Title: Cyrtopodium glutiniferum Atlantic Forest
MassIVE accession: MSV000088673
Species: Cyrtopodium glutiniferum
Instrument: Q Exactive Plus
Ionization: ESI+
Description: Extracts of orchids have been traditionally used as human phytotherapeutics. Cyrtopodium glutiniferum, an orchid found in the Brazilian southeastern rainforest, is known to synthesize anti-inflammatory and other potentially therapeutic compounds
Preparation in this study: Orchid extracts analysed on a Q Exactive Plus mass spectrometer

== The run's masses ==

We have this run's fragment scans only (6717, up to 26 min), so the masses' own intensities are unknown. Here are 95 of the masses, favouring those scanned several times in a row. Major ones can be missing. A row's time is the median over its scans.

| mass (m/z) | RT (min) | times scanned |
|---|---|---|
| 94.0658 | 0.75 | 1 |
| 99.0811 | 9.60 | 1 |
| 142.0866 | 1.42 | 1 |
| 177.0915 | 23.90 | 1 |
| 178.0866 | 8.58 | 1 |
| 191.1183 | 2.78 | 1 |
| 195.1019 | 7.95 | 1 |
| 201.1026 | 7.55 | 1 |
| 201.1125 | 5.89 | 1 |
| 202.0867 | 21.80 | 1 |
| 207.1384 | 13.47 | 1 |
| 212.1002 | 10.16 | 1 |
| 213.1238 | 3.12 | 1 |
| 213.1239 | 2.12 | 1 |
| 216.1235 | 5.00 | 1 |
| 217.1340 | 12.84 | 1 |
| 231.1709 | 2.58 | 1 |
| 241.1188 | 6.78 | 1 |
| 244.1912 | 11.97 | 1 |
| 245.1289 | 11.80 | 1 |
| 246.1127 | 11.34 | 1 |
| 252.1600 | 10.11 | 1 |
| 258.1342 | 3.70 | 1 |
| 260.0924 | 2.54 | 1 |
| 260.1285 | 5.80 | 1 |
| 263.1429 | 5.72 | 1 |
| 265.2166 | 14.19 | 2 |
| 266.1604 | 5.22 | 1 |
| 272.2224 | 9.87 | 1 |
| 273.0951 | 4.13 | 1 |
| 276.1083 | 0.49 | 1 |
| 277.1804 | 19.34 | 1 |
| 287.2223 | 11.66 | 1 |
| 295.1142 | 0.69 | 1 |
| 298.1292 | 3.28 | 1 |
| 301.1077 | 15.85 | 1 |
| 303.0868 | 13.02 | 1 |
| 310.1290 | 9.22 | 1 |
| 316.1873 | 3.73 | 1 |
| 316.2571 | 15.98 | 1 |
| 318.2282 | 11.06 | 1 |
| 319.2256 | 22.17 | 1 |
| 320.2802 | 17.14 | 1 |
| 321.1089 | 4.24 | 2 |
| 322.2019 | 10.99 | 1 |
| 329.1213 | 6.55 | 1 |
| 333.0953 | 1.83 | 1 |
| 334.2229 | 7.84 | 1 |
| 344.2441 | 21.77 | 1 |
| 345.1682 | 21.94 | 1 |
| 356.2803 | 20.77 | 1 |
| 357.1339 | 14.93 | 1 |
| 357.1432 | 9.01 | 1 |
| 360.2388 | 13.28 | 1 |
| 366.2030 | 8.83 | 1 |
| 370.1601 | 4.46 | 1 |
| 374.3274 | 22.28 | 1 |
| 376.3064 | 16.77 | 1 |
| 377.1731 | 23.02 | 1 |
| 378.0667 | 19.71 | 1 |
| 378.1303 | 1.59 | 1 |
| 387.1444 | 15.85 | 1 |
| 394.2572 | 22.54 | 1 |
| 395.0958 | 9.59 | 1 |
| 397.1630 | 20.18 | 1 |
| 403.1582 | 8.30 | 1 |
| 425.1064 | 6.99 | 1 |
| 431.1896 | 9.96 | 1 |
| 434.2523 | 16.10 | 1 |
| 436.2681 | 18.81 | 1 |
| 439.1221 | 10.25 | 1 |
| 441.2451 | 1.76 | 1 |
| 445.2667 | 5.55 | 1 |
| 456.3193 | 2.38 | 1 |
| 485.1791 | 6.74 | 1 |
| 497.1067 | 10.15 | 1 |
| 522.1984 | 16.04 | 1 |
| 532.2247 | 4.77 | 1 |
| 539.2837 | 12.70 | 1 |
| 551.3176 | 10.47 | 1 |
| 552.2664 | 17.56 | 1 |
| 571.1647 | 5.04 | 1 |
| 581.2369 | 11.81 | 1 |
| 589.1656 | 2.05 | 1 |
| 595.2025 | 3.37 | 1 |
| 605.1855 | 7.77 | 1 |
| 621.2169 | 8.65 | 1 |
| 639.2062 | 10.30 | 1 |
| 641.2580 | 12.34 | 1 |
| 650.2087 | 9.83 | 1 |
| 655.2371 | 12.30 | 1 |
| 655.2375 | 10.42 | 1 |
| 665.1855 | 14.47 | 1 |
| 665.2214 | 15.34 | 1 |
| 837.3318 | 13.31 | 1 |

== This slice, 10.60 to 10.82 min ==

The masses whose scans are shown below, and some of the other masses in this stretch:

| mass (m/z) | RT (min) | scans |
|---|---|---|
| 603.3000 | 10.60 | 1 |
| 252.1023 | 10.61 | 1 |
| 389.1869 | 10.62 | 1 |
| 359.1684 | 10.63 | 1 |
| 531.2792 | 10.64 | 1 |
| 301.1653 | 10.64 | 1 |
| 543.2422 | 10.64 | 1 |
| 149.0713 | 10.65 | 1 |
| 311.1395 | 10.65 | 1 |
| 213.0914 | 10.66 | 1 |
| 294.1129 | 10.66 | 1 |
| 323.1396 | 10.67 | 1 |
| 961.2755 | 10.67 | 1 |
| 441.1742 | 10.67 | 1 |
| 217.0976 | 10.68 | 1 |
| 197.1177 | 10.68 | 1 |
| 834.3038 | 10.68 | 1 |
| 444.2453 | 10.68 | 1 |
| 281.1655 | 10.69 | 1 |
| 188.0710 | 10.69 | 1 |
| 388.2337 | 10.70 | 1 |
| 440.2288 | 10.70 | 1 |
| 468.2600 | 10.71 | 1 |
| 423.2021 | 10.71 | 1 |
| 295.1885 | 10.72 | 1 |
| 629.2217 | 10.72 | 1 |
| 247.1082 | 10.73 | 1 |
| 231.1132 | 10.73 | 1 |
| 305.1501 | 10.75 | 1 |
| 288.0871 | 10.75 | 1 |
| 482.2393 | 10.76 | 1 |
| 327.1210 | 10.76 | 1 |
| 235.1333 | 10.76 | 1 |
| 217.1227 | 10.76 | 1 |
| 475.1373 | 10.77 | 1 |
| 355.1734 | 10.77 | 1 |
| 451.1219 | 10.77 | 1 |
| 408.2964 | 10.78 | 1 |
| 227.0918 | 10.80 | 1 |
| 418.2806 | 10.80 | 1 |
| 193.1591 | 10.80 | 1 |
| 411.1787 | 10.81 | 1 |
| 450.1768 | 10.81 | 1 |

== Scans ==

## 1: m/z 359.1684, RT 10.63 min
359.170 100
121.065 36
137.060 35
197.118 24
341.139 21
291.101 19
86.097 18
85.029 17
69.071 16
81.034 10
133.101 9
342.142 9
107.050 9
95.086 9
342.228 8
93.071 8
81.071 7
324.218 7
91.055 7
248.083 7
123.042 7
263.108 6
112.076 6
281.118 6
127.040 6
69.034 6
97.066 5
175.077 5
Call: Fragments with one fitting formula: 127.040 C6H7O3+, 121.065 C8H9O+, 112.076 C6H10NO+, 107.050 C7H7O+, 95.086 C7H11+, 93.071 C7H9+, 91.055 C7H7+, 86.097 C5H12N+, 85.029 C4H5O2+, 81.071 C6H9+, 81.034 C5H5O+, 69.071 C5H9+, 69.034 C4H5O+. Commonly read as 91.055 (benzyl or tropylium), 86.097 (leucine or isoleucine immonium), though other structures fit.

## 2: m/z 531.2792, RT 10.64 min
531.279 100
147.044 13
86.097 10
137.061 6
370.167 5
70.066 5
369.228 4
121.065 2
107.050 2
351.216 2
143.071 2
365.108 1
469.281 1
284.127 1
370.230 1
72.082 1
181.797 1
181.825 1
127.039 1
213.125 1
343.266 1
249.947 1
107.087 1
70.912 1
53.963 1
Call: Tentative composition C22H39N6O9+. The call may need more than this one scan. Estimated probability 0.62.
Fragment ions:
531.279 C22H39N6O9+ precursor
369.228 C16H29N6O4+
365.108 C10H17N6O9+
351.216 C16H27N6O3+
213.125 C10H17N2O3+
147.044 C9H7O2+
143.071 C7H11O3+
137.061 C8H9O2+
127.039 C6H7O3+
121.065 C8H9O+
107.087 C8H11+
107.050 C7H7O+
86.097 C5H12N+
72.082 C4H10N+
70.066 C4H8N+

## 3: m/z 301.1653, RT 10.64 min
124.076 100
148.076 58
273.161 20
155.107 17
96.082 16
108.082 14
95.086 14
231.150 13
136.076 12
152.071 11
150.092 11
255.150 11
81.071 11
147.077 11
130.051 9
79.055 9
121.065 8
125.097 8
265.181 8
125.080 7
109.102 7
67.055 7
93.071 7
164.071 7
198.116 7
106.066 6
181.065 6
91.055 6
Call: Losses from the precursor: C6H10O4 to 155.107. Fragments with one fitting formula: 155.107 C9H15O2+, 152.071 C8H10NO2+, 150.092 C9H12NO+, 148.076 C9H10NO+, 136.076 C8H10NO+, 125.097 C8H13O+, 124.076 C7H10NO+, 121.065 C8H9O+, 109.102 C8H13+, 108.082 C7H10N+, 106.066 C7H8N+, 96.082 C6H10N+, 95.086 C7H11+, 93.071 C7H9+, 91.055 C7H7+, 81.071 C6H9+, 79.055 C6H7+, 67.055 C5H7+.

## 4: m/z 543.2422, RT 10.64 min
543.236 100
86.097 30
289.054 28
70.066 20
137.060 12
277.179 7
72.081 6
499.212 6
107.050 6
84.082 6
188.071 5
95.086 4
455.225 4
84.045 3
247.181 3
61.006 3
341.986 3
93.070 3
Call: Fragments with one fitting formula: 107.050 C7H7O+, 95.086 C7H11+, 93.070 C7H9+, 86.097 C5H12N+, 84.082 C5H10N+, 84.045 C4H6NO+, 72.081 C4H10N+, 70.066 C4H8N+. Commonly read as 86.097 (leucine or isoleucine immonium), 84.082 (lysine or pipecolate immonium), 70.066 (proline immonium), though other structures fit.

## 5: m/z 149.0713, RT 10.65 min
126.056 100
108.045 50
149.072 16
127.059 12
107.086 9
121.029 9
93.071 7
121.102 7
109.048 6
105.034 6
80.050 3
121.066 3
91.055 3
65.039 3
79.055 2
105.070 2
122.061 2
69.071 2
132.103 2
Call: Tentative composition C8H9N2O+. Some main peaks are unassigned, so the spectrum may be mixed.

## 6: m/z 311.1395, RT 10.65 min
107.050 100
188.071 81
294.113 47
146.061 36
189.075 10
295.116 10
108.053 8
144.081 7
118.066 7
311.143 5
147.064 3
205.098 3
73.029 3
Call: [M+H]+ of C18H18N2O3; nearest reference O=C(O)C(Cc1c[nH]c2ccccc12)NCc1ccccc1O, or a close isomer.
Fragment ions:
311.143 C18H19N2O3+ precursor
294.113 C18H16NO3+ loss of NH3
205.098 C11H13N2O2+
188.071 C11H10NO2+
146.061 C9H8NO+
144.081 C10H10N+
118.066 C8H8N+
107.050 C7H7O+

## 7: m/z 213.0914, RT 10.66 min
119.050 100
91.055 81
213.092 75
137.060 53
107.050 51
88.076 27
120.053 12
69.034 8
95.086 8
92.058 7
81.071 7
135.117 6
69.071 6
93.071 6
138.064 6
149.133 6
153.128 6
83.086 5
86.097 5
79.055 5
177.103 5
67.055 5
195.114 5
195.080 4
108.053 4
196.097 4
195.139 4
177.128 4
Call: Composition C14H13O2+; not identified further. Estimated probability 1.00.
Fragment ions:
213.092 C14H13O2+ precursor
137.060 C8H9O2+ loss of C6H4
119.050 C8H7O+ loss of C6H6O
107.050 C7H7O+
93.071 C7H9+
91.055 C7H7+
81.071 C6H9+
79.055 C6H7+
69.034 C4H5O+
67.055 C5H7+

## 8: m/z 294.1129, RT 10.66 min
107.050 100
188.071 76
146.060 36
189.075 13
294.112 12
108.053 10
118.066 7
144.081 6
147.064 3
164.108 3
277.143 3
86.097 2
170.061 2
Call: Comes out with scan 6, and the two masses fit one molecule, C18H18N2O3, as [M+H]+ there and [M+H-NH3]+ here. The ion is then C18H16NO3+.
Fragment ions:
294.112 C18H16NO3+ precursor
188.071 C11H10NO2+
146.060 C9H8NO+
144.081 C10H10N+
118.066 C8H8N+
107.050 C7H7O+

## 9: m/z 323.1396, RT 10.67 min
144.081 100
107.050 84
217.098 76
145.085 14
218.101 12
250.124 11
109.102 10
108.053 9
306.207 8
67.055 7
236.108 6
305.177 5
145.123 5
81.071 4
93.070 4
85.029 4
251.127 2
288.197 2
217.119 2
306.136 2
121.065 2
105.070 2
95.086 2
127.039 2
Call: Likely formula C19H18N2O3 ([M+H]+, ion C19H19N2O3+). Estimated probability 0.93.
Ranked candidates for C19H18N2O3 [M+H]+:
41% O=C(O)C1Cc2c([nH]c3ccccc23)CN1Cc1ccc(O)cc1
59% none of these
Fragment ions:
250.124 C17H16NO+ loss of C2H3NO2
236.108 C16H14NO+ loss of C3H5NO2
217.098 C12H13N2O2+
144.081 C10H10N+
109.102 C8H13+
107.050 C7H7O+
93.070 C7H9+
85.029 C4H5O2+
81.071 C6H9+
67.055 C5H7+

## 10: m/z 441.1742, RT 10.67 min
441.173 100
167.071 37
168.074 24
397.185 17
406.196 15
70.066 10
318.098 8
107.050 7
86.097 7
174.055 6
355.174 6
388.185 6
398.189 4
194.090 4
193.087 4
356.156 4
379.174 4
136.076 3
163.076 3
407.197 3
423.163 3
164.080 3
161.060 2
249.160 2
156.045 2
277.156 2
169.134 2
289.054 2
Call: Losses from the precursor: CO2 to 397.185, C3H2O3 to 355.174. Fragments with one fitting formula: 169.134 C9H17N2O+, 107.050 C7H7O+, 86.097 C5H12N+, 70.066 C4H8N+. Commonly read as 86.097 (leucine or isoleucine immonium), 70.066 (proline immonium), though other structures fit.

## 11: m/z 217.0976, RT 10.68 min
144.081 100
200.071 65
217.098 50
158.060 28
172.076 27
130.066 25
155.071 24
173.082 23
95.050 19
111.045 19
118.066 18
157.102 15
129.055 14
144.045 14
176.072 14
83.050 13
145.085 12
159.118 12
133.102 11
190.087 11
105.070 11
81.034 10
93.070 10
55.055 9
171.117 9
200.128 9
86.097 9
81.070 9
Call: Tentative composition C12H13N2O2+. Estimated probability 0.79.
Fragment ions:
217.098 C12H13N2O2+ precursor
200.071 C12H10NO2+ loss of NH3
190.087 C11H12NO2+ loss of HCN
176.072 C10H10NO2+ loss of C2H3N
172.076 C11H10NO+ loss of CH3NO
158.060 C10H8NO+ loss of C2H5NO
144.081 C10H10N+ loss of C2H3NO2
144.045 C9H6NO+ loss of C3H7NO
133.102 C10H13+ loss of C2N2O2
130.066 C9H8N+ loss of C3H5NO2
118.066 C8H8N+ loss of C4H5NO2
111.045 C6H7O2+
105.070 C8H9+
95.050 C6H7O+
93.070 C7H9+
83.050 C5H7O+
81.070 C6H9+
81.034 C5H5O+
55.055 C4H7+

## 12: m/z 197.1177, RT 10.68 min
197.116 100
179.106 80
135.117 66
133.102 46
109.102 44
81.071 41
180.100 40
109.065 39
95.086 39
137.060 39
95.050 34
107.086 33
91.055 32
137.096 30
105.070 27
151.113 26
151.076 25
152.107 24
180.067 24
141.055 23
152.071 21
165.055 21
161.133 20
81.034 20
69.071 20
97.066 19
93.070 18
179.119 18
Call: Losses from the precursor: CH2O2 to 151.113, C2H6O to 151.076, C2H4O2 to 137.096, CH2O2 + H2O to 133.102. Fragments with one fitting formula: 152.071 C8H10NO2+, 151.113 C10H15O+, 135.117 C10H15+, 133.102 C10H13+, 109.102 C8H13+, 109.065 C7H9O+, 107.086 C8H11+, 105.070 C8H9+, 97.066 C6H9O+, 95.086 C7H11+, 95.050 C6H7O+, 93.070 C7H9+, 91.055 C7H7+, 81.071 C6H9+, 81.034 C5H5O+, 69.071 C5H9+. Commonly read as 91.055 (benzyl or tropylium), though other structures fit.

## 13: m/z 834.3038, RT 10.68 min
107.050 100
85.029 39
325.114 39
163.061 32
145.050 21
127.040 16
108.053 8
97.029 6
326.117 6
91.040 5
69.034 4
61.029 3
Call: Tentative composition C36H52NO21+. Estimated probability 0.53.
Fragment ions:
325.114 C12H21O10+
163.061 C6H11O5+
145.050 C6H9O4+
127.040 C6H7O3+
107.050 C7H7O+
97.029 C5H5O2+
91.040 C3H7O3+
85.029 C4H5O2+
69.034 C4H5O+

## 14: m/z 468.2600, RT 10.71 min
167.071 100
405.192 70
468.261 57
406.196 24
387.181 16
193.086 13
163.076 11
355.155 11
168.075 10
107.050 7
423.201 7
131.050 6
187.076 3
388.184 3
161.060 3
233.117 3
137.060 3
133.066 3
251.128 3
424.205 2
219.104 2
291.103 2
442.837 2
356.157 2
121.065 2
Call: Likely formula C24H34O8 ([M+NH4]+, ion C24H38NO8+). Estimated probability 0.94.
Ranked candidates for C24H34O8 [M+NH4]+:
15% COCC(Cc1cc(OC)c(O)c(OC)c1)C(COC)Cc1cc(OC)c(O)c(OC)c1 (in silico)
85% none of these
Fragment ions:
468.261 C24H38NO8+ precursor
405.192 C22H29O7+
387.181 C22H27O6+
193.086 C11H13O3+
167.071 C9H11O3+
163.076 C10H11O2+
131.050 C9H7O+
107.050 C7H7O+

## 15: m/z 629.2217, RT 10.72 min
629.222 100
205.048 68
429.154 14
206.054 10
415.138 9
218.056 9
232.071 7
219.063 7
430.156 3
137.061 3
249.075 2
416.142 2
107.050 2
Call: Likely formula C30H38O13 ([M+Na]+, ion C30H38NaO13+). Estimated probability 0.99.
Ranked candidates for C30H38O13 [M+Na]+:
19% COc1cc(C(O)C(CO)Oc2c(OC)cc(C(O)C(CO)Oc3c(OC)cc(CO)cc3OC)cc2OC)ccc1O (in silico)
81% none of these
Fragment ions:
629.222 C30H38NaO13+ precursor
429.154 C21H26NaO8+
415.138 C20H24NaO8+
232.071 C11H13NaO4+•
219.063 C10H12NaO4+
218.056 C10H11NaO4+•
205.048 C9H10NaO4+
137.061 C8H9O2+

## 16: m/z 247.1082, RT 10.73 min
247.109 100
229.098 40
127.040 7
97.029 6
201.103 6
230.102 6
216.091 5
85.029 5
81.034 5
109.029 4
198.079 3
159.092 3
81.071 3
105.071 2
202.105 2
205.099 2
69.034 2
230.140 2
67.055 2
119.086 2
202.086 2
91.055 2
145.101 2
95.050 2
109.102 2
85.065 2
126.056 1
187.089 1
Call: Likely formula C13H14N2O3 ([M+H]+, ion C13H15N2O3+). Estimated probability 0.84.
Ranked candidates for C13H14N2O3 [M+H]+:
13% 6,7-dimethoxy-2,3,4,9-tetrahydropyrido[3,4-b]indol-1-one, COc1cc2[nH]c3c(c2cc1OC)CCNC3=O
6% CC1=C(N)C(=O)c2c(C)c3n(c2C1=O)CCC3O
5% CC(=O)C(=O)NCCc1c[nH]c2ccc(O)cc12 (in silico)
5% CC1=C(N2CC2)C(=O)c2c([nH]c(CO)c2C)C1=O
4% N-Acetyltryptophan, CC(=O)NC(Cc1c[nH]c2ccccc12)C(=O)O
67% none of these
Fragment ions:
247.109 C13H15N2O3+ precursor
229.098 C13H13N2O2+ loss of H2O
216.091 C12H12N2O2+•
205.099 C11H13N2O2+ loss of C2H2O
201.103 C12H13N2O+ loss of CH2O2
159.092 C10H11N2+ loss of C3H4O3
145.101 C11H13+
127.040 C6H7O3+
119.086 C9H11+
109.029 C6H5O2+
105.071 C8H9+
97.029 C5H5O2+
95.050 C6H7O+
91.055 C7H7+
85.029 C4H5O2+
81.071 C6H9+
81.034 C5H5O+
69.034 C4H5O+
67.055 C5H7+

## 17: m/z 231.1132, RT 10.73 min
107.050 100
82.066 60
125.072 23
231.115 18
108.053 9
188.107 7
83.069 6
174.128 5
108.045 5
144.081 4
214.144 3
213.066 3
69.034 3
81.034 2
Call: Likely formula C13H14N2O2 ([M+H]+, ion C13H15N2O2+). Estimated probability 0.98.
Ranked candidates for C13H14N2O2 [M+H]+:
18% N-[(4-hydroxyphenyl)methyl]-1-methylpyrrole-2-carboxamide, Cn1cccc1C(=O)NCc1ccc(O)cc1
82% none of these
Fragment ions:
231.115 C13H15N2O2+ precursor
188.107 C12H14NO+ loss of HNCO
125.072 C6H9N2O+
108.045 C6H6NO+
107.050 C7H7O+
82.066 C5H8N+

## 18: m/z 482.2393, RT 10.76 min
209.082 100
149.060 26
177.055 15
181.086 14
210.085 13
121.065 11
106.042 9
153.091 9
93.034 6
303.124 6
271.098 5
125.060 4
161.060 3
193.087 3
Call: Likely formula C24H32O9 ([M+NH4]+, ion C24H36NO9+). Estimated probability 0.97.
Fragment ions:
303.124 C17H19O5+
209.082 C11H13O4+
181.086 C10H13O3+
177.055 C10H9O3+
153.091 C9H13O2+
149.060 C9H9O2+
125.060 C7H9O2+
121.065 C8H9O+
93.034 C6H5O+

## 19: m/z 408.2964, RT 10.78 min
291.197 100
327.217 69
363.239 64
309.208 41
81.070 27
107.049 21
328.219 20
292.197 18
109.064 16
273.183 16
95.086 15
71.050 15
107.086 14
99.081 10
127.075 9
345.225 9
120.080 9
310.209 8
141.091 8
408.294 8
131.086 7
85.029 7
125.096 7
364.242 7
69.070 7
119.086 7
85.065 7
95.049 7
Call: Likely formula C20H38O7 ([M+NH4]+, ion C20H42NO7+). Estimated probability 0.93.
Fragment ions:
408.294 C20H42NO7+ precursor
363.239 C18H35O7+ loss of C2H7N
309.208 C18H29O4+
291.197 C18H27O3+
131.086 C10H11+
119.086 C9H11+
107.086 C8H11+
107.049 C7H7O+
99.081 C6H11O+
95.086 C7H11+
95.049 C6H7O+
85.065 C5H9O+
85.029 C4H5O2+
81.070 C6H9+
71.050 C4H7O+
69.070 C5H9+

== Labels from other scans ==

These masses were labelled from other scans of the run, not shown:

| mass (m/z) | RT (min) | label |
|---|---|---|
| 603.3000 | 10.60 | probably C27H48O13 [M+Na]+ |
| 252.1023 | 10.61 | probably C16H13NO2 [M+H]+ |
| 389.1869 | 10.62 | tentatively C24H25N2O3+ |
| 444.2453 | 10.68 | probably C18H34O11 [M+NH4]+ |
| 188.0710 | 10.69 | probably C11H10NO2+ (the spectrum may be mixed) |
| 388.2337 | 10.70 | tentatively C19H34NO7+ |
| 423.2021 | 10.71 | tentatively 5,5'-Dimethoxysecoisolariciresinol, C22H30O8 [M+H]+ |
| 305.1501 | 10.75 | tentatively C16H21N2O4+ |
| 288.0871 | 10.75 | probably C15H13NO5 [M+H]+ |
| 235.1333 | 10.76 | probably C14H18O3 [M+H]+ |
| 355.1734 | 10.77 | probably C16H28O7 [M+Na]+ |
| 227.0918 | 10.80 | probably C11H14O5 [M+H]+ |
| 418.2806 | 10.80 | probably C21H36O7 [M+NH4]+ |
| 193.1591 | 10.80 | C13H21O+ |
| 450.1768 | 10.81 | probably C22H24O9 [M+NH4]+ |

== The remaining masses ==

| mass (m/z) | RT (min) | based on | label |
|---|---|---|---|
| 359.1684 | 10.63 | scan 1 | unlabelled |
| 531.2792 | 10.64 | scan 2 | tentatively C22H39N6O9+ |
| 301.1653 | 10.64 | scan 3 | unlabelled |
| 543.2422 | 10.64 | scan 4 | unlabelled |
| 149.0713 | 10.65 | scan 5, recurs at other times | tentatively C8H9N2O+ (the spectrum may be mixed) (perhaps background, or a peak's tail) |
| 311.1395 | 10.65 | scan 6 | tentatively O=C(O)C(Cc1c[nH]c2ccccc12)NCc1ccccc1O or an isomer, C18H18N2O3 [M+H]+ |
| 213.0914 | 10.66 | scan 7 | C14H13O2+ |
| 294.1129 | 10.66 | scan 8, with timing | probably [M+H-NH3]+ of the molecule that gives 311.1395 (tentatively O=C(O)C(Cc1c[nH]c2ccccc12)NCc1ccccc1O or an isomer) |
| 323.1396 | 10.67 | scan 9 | probably C19H18N2O3 [M+H]+ |
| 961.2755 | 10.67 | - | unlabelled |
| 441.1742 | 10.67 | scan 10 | unlabelled |
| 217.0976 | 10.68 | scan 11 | tentatively C12H13N2O2+ |
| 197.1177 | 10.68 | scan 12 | unlabelled |
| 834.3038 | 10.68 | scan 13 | tentatively C36H52NO21+ |
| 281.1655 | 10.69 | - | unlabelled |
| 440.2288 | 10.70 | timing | probably [M+NH4]+ of the molecule that gives 423.2021 (tentatively 5,5'-Dimethoxysecoisolariciresinol) |
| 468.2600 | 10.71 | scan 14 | probably C24H34O8 [M+NH4]+ |
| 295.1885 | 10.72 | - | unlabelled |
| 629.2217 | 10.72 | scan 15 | probably C30H38O13 [M+Na]+ |
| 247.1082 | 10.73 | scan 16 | probably C13H14N2O3 [M+H]+ |
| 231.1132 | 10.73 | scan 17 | probably C13H14N2O2 [M+H]+ |
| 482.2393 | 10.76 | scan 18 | probably C24H32O9 [M+NH4]+ |
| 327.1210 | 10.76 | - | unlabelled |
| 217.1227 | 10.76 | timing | probably [M+H-H2O]+ of the molecule that gives 235.1333 (C14H18O3) |
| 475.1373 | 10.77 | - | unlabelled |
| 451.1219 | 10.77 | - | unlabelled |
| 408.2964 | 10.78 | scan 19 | probably C20H38O7 [M+NH4]+ |
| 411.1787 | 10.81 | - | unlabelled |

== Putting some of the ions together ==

- At 10.65 min, 2 masses probably come from one molecule, tentatively O=C(O)C(Cc1c[nH]c2ccccc12)NCc1ccccc1O or an isomer (C18H18N2O3): 311.1395 [M+H]+ and 294.1129 [M+H-NH3]+.
- At 10.71 min, 2 masses probably come from one molecule, tentatively 5,5'-Dimethoxysecoisolariciresinol (C22H30O8): 423.2021 [M+H]+ and 440.2288 [M+NH4]+.
- At 10.76 min, 2 masses probably come from one molecule, C14H18O3: 235.1333 [M+H]+ and 217.1227 [M+H-H2O]+.